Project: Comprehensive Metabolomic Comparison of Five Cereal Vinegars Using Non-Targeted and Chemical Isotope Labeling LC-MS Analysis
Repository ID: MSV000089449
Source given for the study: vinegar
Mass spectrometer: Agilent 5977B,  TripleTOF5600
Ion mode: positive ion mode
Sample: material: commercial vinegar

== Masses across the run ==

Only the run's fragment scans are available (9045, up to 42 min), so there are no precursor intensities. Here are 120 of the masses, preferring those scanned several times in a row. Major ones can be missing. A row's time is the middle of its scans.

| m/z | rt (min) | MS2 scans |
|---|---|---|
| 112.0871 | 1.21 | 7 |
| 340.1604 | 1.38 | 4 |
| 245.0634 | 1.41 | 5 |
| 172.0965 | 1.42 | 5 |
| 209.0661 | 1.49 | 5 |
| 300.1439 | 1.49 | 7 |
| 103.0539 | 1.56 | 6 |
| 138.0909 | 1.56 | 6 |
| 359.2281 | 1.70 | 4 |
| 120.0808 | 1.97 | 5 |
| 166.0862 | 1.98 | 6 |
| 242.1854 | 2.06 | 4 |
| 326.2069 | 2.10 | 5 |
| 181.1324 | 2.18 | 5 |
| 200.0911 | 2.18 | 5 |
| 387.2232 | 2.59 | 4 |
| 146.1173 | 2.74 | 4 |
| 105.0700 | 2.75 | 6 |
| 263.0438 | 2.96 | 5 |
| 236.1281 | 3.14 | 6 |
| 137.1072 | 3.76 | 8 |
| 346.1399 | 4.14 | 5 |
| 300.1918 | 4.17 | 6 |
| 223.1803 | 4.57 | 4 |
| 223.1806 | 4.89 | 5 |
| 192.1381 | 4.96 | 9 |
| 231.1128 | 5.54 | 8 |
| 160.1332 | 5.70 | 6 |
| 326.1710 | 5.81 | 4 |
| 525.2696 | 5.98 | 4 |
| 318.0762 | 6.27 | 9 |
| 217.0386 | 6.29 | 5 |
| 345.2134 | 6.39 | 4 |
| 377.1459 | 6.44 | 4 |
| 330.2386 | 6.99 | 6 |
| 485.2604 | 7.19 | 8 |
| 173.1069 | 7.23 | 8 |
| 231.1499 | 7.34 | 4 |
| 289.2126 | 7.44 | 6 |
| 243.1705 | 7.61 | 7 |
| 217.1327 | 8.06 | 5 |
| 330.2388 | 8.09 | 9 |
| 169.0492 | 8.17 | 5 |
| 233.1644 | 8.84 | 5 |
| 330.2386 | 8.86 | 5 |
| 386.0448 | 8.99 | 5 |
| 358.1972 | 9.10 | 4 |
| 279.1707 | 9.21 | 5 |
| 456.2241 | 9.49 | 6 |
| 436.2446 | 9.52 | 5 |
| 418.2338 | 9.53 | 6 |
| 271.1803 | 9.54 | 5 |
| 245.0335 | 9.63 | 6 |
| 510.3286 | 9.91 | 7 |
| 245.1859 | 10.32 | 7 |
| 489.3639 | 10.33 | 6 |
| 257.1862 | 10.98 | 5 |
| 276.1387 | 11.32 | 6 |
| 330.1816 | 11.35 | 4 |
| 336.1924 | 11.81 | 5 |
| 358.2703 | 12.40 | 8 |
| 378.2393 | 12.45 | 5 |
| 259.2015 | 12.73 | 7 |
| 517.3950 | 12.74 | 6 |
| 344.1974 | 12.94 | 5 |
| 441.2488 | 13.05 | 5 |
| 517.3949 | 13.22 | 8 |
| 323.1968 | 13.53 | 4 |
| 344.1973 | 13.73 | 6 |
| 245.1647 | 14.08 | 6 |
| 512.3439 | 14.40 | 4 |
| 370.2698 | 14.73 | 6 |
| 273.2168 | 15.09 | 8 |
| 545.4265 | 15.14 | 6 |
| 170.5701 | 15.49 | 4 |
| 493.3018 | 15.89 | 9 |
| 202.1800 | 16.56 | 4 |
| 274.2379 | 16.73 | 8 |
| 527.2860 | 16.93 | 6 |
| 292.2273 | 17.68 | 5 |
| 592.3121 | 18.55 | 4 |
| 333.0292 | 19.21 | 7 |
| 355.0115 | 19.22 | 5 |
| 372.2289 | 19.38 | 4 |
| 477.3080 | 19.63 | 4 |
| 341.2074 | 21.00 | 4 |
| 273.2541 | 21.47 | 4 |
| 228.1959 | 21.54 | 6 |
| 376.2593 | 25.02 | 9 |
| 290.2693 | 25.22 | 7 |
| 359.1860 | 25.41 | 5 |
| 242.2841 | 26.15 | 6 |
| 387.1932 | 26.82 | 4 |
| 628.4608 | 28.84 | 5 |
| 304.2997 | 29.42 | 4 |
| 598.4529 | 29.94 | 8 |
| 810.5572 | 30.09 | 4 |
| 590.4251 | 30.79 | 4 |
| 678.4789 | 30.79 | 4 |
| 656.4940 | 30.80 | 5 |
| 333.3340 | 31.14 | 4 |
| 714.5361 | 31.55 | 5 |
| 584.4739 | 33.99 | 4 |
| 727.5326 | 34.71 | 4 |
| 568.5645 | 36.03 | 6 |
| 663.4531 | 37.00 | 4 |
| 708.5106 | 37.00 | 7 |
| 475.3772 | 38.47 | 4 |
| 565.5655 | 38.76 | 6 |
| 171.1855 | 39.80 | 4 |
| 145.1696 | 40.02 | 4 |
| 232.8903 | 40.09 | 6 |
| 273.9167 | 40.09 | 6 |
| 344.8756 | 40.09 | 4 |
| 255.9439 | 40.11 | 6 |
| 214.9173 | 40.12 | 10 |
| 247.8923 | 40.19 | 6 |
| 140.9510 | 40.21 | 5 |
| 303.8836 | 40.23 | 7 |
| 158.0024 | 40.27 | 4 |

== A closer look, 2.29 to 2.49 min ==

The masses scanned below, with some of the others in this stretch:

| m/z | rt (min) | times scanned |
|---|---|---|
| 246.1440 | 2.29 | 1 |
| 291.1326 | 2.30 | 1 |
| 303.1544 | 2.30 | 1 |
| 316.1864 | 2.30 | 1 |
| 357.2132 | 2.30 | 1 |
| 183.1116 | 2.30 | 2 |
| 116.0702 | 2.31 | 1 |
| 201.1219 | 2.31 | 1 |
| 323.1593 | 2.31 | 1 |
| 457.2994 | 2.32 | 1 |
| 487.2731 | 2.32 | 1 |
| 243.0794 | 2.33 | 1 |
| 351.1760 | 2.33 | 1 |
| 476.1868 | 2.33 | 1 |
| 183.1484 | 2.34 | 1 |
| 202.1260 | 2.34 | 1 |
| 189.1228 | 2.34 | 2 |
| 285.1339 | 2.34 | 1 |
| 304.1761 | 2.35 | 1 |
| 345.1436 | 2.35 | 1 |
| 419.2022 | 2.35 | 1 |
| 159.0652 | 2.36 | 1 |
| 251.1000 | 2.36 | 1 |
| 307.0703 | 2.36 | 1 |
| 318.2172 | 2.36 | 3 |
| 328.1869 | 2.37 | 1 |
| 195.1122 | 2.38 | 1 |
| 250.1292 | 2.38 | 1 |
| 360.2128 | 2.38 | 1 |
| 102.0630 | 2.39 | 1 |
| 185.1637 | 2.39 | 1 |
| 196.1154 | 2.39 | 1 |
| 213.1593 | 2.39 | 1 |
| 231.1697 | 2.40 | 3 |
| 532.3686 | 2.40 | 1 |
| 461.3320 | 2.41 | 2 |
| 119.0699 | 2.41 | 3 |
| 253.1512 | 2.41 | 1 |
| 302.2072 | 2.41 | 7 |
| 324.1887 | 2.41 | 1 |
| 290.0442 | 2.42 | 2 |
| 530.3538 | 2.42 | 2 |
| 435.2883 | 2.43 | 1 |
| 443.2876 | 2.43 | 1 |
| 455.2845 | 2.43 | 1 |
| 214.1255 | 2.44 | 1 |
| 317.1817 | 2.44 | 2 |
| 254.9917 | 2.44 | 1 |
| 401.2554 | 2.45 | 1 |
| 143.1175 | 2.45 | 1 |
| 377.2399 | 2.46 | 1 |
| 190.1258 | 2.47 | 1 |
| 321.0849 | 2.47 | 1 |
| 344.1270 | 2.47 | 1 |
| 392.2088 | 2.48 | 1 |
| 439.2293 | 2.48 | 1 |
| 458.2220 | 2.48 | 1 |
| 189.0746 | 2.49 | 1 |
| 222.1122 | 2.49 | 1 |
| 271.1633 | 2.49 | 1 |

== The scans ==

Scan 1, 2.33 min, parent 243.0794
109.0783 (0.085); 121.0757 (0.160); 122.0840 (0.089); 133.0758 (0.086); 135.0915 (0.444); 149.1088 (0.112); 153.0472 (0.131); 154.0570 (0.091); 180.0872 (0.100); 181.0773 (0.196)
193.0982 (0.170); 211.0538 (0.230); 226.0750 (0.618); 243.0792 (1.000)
Mass differences fit CH4O to 211.0538. Small ions: 135.0915 C8H11N2+, 133.0758 C8H9N2+, 121.0757 C7H9N2+.

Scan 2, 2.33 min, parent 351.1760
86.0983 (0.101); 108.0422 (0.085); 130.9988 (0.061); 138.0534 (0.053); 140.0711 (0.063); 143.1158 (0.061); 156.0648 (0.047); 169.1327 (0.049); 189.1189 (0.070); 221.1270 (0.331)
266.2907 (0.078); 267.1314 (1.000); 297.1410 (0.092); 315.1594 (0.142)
Ion C14H27N2O8+, likely [M+H]+ of C14H26N2O8; structure open. Estimated probability 0.96. Class: Carboxylic acids and derivatives.
Fragment ions:
130.9988 = C4H3O5+
140.0711 = C7H10NO2+
156.0648 = C7H10NO3+
169.1327 = C9H17N2O+

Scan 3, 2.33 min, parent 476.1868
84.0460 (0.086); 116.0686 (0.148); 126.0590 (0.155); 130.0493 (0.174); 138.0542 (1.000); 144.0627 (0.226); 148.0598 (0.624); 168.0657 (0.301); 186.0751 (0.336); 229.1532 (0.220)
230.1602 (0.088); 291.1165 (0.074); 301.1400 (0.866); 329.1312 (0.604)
Level 3: C19H29N3O11 | [M+H]+ | (anNAM)-Ae or isomer | CC(=O)NC1C2OCC(O2)C(O)C1OC(C)C(=O)NC(C)C(=O)NC(CCC(=O)O)C(=O)O.
Fragment ions:
130.0493 = C5H8NO3+
138.0542 = C7H8NO2+
148.0598 = C5H10NO4+
168.0657 = C8H10NO3+
186.0751 = C8H12NO4+
301.1400 = C13H21N2O6+

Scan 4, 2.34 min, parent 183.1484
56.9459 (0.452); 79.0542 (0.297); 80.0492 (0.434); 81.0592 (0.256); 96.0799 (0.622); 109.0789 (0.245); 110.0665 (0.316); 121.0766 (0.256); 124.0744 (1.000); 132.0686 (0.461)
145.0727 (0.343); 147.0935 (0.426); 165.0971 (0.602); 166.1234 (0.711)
Ion C10H19N2O+, likely [M+H]+ of C10H18N2O; structure open. Much of the strong signal is not assigned to this ion.

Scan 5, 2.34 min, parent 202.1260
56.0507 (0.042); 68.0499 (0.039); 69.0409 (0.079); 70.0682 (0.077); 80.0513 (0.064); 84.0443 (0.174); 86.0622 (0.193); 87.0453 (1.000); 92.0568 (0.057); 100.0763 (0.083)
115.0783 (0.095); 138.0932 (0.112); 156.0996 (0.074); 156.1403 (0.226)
Small ions: 100.0763 C5H10NO+, 84.0443 C4H6NO+. Commonly read as 84.0443 (glutamate or glutamine fragment), though other structures fit.

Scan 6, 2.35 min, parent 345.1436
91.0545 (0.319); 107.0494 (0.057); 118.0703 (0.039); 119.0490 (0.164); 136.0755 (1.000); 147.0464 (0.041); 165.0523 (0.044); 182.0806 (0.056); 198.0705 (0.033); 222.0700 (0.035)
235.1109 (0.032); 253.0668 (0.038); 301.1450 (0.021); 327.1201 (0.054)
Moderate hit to Tyr-Tyr, NC(Cc1ccc(O)cc1)C(=O)NC(Cc1ccc(O)cc1)C(=O)O; C18H20N2O5 as [M+H]+. The formula is firmer than the structure.
Fragment ions:
91.0545 = C7H7+
107.0494 = C7H7O+
119.0490 = C8H7O+
136.0755 = C8H10NO+
182.0806 = C9H12NO3+

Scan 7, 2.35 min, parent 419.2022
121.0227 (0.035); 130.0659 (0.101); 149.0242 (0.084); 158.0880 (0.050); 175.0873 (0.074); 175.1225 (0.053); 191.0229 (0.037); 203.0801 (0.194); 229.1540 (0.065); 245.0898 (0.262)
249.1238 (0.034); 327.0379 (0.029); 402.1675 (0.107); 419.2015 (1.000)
Small ions: 130.0659 C9H8N+. Commonly read as 130.0659 (indole methylene), though other structures fit.

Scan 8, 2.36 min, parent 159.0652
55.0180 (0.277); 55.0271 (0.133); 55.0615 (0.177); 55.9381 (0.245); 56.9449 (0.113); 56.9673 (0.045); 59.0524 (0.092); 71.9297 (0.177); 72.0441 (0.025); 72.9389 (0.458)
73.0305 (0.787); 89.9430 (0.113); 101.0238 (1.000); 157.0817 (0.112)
Ion C7H11O4+, likely [M+H]+ of C7H10O4; structure open. Much of the strong signal is not assigned to this ion.

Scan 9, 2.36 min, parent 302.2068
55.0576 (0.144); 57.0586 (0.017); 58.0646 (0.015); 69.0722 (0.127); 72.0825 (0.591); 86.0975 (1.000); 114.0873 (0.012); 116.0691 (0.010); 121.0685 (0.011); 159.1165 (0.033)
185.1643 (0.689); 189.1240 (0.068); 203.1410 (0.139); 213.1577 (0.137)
Tentatively Ile-Val-Ala, CCC(C)C(N)C(=O)NC(C(=O)NC(C)C(=O)O)C(C)C or a related isomer (C14H27N3O4, [M+H]+). Estimated probability 0.51. Class: Polypeptides.
Fragment ions:
86.0975 = C5H12N+
185.1643 = C10H21N2O+
189.1240 = C8H17N2O3+
203.1410 = C12H17N3+•
Chance of each structure for C14H27N3O4 [M+H]+:
Ile-Val-Ala, CCC(C)C(N)C(=O)NC(C(=O)NC(C)C(=O)O)C(C)C, p=0.24
Val-Ile-Ala, CCC(C)C(NC(=O)C(N)C(C)C)C(=O)NC(C)C(=O)O, p=0.04
Leu-Val-Ala, CC(C)CC(N)C(=O)NC(C(=O)NC(C)C(=O)O)C(C)C, p=0.03
something else, p=0.69

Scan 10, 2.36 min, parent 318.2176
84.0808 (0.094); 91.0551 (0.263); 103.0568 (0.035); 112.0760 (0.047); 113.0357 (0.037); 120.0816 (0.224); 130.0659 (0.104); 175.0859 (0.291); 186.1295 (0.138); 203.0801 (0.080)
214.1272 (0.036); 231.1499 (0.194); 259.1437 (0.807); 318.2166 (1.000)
Ranked ion formulas (unconfirmed): C18H28N3O2+, score 0.43. Mass differences fit C3H9N to 259.1437. Small ions: 130.0659 C9H8N+, 120.0816 C8H10N+, 91.0551 C7H7+, 84.0808 C5H10N+. Commonly read as 120.0816 (phenylalanine immonium), 91.0551 (benzyl or tropylium), though other structures fit.

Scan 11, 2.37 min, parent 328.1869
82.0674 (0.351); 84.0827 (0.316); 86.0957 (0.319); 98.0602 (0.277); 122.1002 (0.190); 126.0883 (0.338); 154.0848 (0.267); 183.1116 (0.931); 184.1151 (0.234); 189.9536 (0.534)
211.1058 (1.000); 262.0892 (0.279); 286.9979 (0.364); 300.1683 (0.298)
Small ions: 86.0957 C5H12N+. Commonly read as 86.0957 (leucine or isoleucine immonium), though other structures fit.

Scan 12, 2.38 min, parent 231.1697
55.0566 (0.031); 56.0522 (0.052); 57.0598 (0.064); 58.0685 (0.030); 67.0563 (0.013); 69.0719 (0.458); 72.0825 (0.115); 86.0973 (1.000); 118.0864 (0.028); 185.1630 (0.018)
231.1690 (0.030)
Ion formula probably C11H23N2O3+. Another ion of the same compound would help confirm this. Estimated probability 0.84.
Fragment ions:
86.0973 = C5H12N+
231.1690 = C11H23N2O3+ (precursor)

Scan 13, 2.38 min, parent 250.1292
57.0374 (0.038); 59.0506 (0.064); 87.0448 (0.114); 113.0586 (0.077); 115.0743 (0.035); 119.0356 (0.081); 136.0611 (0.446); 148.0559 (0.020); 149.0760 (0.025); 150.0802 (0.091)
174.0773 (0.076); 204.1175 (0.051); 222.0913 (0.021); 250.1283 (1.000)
Ion C11H16N5O2+, likely [M+H]+ of C11H15N5O2; structure open. Estimated probability 0.85. Class: Imidazopyrimidines.
Fragment ions:
87.0448 = C4H7O2+
119.0356 = C5H3N4+
136.0611 = C5H6N5+
174.0773 = C8H8N5+ (C3H8O2 lost)
250.1283 = C11H16N5O2+ (precursor)

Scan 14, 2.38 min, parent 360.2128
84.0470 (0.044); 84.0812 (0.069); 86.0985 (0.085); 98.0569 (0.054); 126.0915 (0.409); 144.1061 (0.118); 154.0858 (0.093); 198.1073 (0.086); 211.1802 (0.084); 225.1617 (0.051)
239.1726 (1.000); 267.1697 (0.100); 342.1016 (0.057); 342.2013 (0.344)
The ion is C16H30N3O6+. A better scan would help confirm this.

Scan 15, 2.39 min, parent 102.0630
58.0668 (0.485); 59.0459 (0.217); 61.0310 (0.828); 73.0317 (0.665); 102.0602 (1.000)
Ion formula probably C5H9O2+. The selected precursor is its M+1 isotope peak.

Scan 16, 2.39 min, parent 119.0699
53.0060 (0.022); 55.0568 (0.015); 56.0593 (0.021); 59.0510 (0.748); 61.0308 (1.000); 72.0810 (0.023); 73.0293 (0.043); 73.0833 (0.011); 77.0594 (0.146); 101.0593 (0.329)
The ion is C5H11O3+. Another ion of the same compound would help confirm this. Much of the strong signal is not assigned to this ion.

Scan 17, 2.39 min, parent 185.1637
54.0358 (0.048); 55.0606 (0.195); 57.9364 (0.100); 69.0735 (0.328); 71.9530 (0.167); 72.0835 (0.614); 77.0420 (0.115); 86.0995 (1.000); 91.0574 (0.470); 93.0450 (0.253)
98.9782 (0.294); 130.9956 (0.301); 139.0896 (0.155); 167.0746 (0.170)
Ion formula probably C10H21N2O+. Possibly formed in the source. Much of the strong signal is not assigned to this ion.

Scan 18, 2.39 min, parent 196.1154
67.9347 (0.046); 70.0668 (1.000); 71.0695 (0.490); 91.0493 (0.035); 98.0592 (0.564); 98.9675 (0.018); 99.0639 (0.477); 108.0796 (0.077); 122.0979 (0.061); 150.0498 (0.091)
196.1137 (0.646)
The ion is C10H15N2O2+. The selected precursor is its M+1 isotope peak.

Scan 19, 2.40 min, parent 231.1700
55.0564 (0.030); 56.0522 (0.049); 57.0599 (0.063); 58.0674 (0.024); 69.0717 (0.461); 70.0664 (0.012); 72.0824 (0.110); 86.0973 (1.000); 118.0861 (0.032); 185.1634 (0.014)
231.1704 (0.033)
Ion formula probably C11H23N2O3+. Another ion of the same compound would help confirm this. Estimated probability 0.85.
Fragment ions:
86.0973 = C5H12N+
231.1704 = C11H23N2O3+ (precursor)

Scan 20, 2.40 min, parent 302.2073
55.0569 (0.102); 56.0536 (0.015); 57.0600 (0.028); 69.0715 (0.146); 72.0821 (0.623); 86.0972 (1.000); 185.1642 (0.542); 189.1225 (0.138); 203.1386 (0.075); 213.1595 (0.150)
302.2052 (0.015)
Tentatively Ile-Val-Ala, CCC(C)C(N)C(=O)NC(C(=O)NC(C)C(=O)O)C(C)C or a related isomer (C14H27N3O4, [M+H]+). Estimated probability 0.51. Class: Polypeptides.
Fragment ions:
86.0972 = C5H12N+
185.1642 = C10H21N2O+
189.1225 = C8H17N2O3+
203.1386 = C9H19N2O3+ (C5H9NO lost)
213.1595 = C11H21N2O2+ (C3H7NO2 lost)
302.2052 = C14H28N3O4+ (precursor)
Chance of each structure for C14H27N3O4 [M+H]+:
Ile-Val-Ala, CCC(C)C(N)C(=O)NC(C(=O)NC(C)C(=O)O)C(C)C, p=0.24
Val-Ile-Ala, CCC(C)C(NC(=O)C(N)C(C)C)C(=O)NC(C)C(=O)O, p=0.04
Leu-Val-Ala, CC(C)CC(N)C(=O)NC(C(=O)NC(C)C(=O)O)C(C)C, p=0.03
something else, p=0.69

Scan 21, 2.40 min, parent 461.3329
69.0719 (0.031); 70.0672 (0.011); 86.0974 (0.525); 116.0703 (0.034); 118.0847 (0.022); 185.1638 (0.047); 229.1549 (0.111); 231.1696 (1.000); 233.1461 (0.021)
The ion is C22H45N4O6+. Estimated probability 1.00. Class: Carboxylic acids and derivatives.
Fragment ions:
86.0974 = C5H12N+
229.1549 = C11H21N2O3+
231.1696 = C11H23N2O3+

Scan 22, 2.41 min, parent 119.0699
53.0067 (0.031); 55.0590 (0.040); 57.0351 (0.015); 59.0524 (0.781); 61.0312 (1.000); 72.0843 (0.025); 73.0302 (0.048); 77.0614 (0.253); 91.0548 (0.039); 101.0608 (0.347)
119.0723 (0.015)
The ion is C5H11O3+. Another ion of the same compound would help confirm this. Much of the strong signal is not assigned to this ion.

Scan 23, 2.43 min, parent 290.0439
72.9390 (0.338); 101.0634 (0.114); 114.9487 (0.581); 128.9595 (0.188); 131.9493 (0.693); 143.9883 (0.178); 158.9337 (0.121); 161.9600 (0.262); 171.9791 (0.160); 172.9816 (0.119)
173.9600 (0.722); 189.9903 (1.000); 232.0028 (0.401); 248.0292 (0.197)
Likely inorganic or metal-containing ion. Estimated probability 0.80.

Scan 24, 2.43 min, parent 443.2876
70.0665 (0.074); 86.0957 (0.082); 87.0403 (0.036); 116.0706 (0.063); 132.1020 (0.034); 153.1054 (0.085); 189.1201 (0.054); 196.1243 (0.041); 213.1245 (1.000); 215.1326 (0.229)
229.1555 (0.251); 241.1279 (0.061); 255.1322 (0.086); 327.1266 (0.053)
Small ions: 116.0706 C5H10NO2+, 86.0957 C5H12N+.

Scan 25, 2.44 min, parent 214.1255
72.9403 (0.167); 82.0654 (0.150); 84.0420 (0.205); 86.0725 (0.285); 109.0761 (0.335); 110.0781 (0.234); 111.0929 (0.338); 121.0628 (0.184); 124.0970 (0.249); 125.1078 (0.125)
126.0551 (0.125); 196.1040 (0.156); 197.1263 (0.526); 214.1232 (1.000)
Small ions: 82.0654 C5H8N+.

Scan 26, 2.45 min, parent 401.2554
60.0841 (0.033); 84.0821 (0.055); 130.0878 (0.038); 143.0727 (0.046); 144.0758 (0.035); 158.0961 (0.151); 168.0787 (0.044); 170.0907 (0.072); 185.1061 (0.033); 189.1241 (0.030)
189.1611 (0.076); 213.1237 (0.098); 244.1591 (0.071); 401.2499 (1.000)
Small ions: 158.0961 C11H12N+, 84.0821 C5H10N+. Commonly read as 84.0821 (lysine or pipecolate immonium), though other structures fit.

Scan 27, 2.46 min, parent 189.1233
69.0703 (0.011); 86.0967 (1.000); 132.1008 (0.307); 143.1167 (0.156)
Ion C8H17N2O3+, likely [M+H]+ of C8H16N2O3; structure open. Estimated probability 0.98. Class: Carboxylic acids and derivatives.
Fragment ions:
86.0967 = C5H12N+
Chance of each structure for C8H16N2O3 [M+H]+:
Gly-Ile, CCC(C)C(NC(=O)CN)C(=O)O, p=0.16
Gly-Leu, CC(C)CC(NC(=O)CN)C(=O)O, p=0.12
something else, p=0.72

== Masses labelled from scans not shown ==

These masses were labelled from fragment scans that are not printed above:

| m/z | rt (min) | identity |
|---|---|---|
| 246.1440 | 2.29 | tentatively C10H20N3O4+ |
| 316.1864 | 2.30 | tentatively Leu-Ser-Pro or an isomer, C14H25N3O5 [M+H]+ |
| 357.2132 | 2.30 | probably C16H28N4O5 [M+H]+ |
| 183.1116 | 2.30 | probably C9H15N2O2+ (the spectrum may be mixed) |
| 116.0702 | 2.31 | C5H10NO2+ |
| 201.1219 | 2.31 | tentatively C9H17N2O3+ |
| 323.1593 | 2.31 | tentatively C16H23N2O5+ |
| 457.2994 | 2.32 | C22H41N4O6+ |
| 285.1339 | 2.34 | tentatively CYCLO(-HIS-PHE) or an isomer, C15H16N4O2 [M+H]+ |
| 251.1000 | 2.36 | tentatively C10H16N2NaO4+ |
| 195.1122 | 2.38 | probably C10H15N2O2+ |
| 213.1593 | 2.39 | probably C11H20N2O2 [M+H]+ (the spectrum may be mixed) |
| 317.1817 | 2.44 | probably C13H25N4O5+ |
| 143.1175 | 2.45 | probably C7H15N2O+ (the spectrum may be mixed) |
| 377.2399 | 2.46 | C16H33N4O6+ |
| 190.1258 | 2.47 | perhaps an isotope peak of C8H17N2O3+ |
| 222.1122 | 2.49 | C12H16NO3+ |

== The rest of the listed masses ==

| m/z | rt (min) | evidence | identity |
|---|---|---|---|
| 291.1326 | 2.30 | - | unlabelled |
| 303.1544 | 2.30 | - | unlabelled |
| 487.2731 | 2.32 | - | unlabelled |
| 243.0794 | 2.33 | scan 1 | unlabelled |
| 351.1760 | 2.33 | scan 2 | probably C14H26N2O8 [M+H]+ |
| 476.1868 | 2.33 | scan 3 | tentatively (anNAM)-Ae or an isomer, C19H29N3O11 [M+H]+ |
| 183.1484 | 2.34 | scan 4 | probably C10H18N2O [M+H]+ (the spectrum may be mixed) |
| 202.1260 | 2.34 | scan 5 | unlabelled |
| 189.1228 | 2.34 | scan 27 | probably C8H16N2O3 [M+H]+ |
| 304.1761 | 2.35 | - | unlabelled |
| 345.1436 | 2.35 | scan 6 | tentatively Tyr-Tyr or an isomer, C18H20N2O5 [M+H]+ |
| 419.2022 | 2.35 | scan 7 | unlabelled |
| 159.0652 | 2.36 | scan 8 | probably C7H10O4 [M+H]+ (the spectrum may be mixed) |
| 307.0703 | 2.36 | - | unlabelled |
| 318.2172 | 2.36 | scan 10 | unlabelled |
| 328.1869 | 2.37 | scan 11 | unlabelled |
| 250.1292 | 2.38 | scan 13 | probably C11H15N5O2 [M+H]+ |
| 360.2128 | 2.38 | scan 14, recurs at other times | probably C16H30N3O6+ (perhaps background, or a peak's tail) |
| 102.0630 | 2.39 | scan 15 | perhaps an isotope peak of C5H9O2+ |
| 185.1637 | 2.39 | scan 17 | tentatively C10H21N2O+ (the spectrum may be mixed) |
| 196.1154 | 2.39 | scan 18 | perhaps an isotope peak of C10H15N2O2+ |
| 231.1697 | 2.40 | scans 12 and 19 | tentatively C11H23N2O3+ |
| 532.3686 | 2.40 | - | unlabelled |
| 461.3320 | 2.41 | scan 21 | C22H45N4O6+ |
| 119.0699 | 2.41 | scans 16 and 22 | probably C5H11O3+ (the spectrum may be mixed) |
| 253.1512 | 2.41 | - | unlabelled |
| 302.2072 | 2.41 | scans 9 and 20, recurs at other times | tentatively Ile-Val-Ala or an isomer, C14H27N3O4 [M+H]+ (perhaps background, or a peak's tail) |
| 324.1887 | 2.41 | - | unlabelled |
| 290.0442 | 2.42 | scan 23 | probably an inorganic or metal-containing ion |
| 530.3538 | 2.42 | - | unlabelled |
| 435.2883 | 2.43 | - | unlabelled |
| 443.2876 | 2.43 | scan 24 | unlabelled |
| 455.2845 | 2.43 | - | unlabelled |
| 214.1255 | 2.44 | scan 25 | unlabelled |
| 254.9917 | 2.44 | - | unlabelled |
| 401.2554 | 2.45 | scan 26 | unlabelled |
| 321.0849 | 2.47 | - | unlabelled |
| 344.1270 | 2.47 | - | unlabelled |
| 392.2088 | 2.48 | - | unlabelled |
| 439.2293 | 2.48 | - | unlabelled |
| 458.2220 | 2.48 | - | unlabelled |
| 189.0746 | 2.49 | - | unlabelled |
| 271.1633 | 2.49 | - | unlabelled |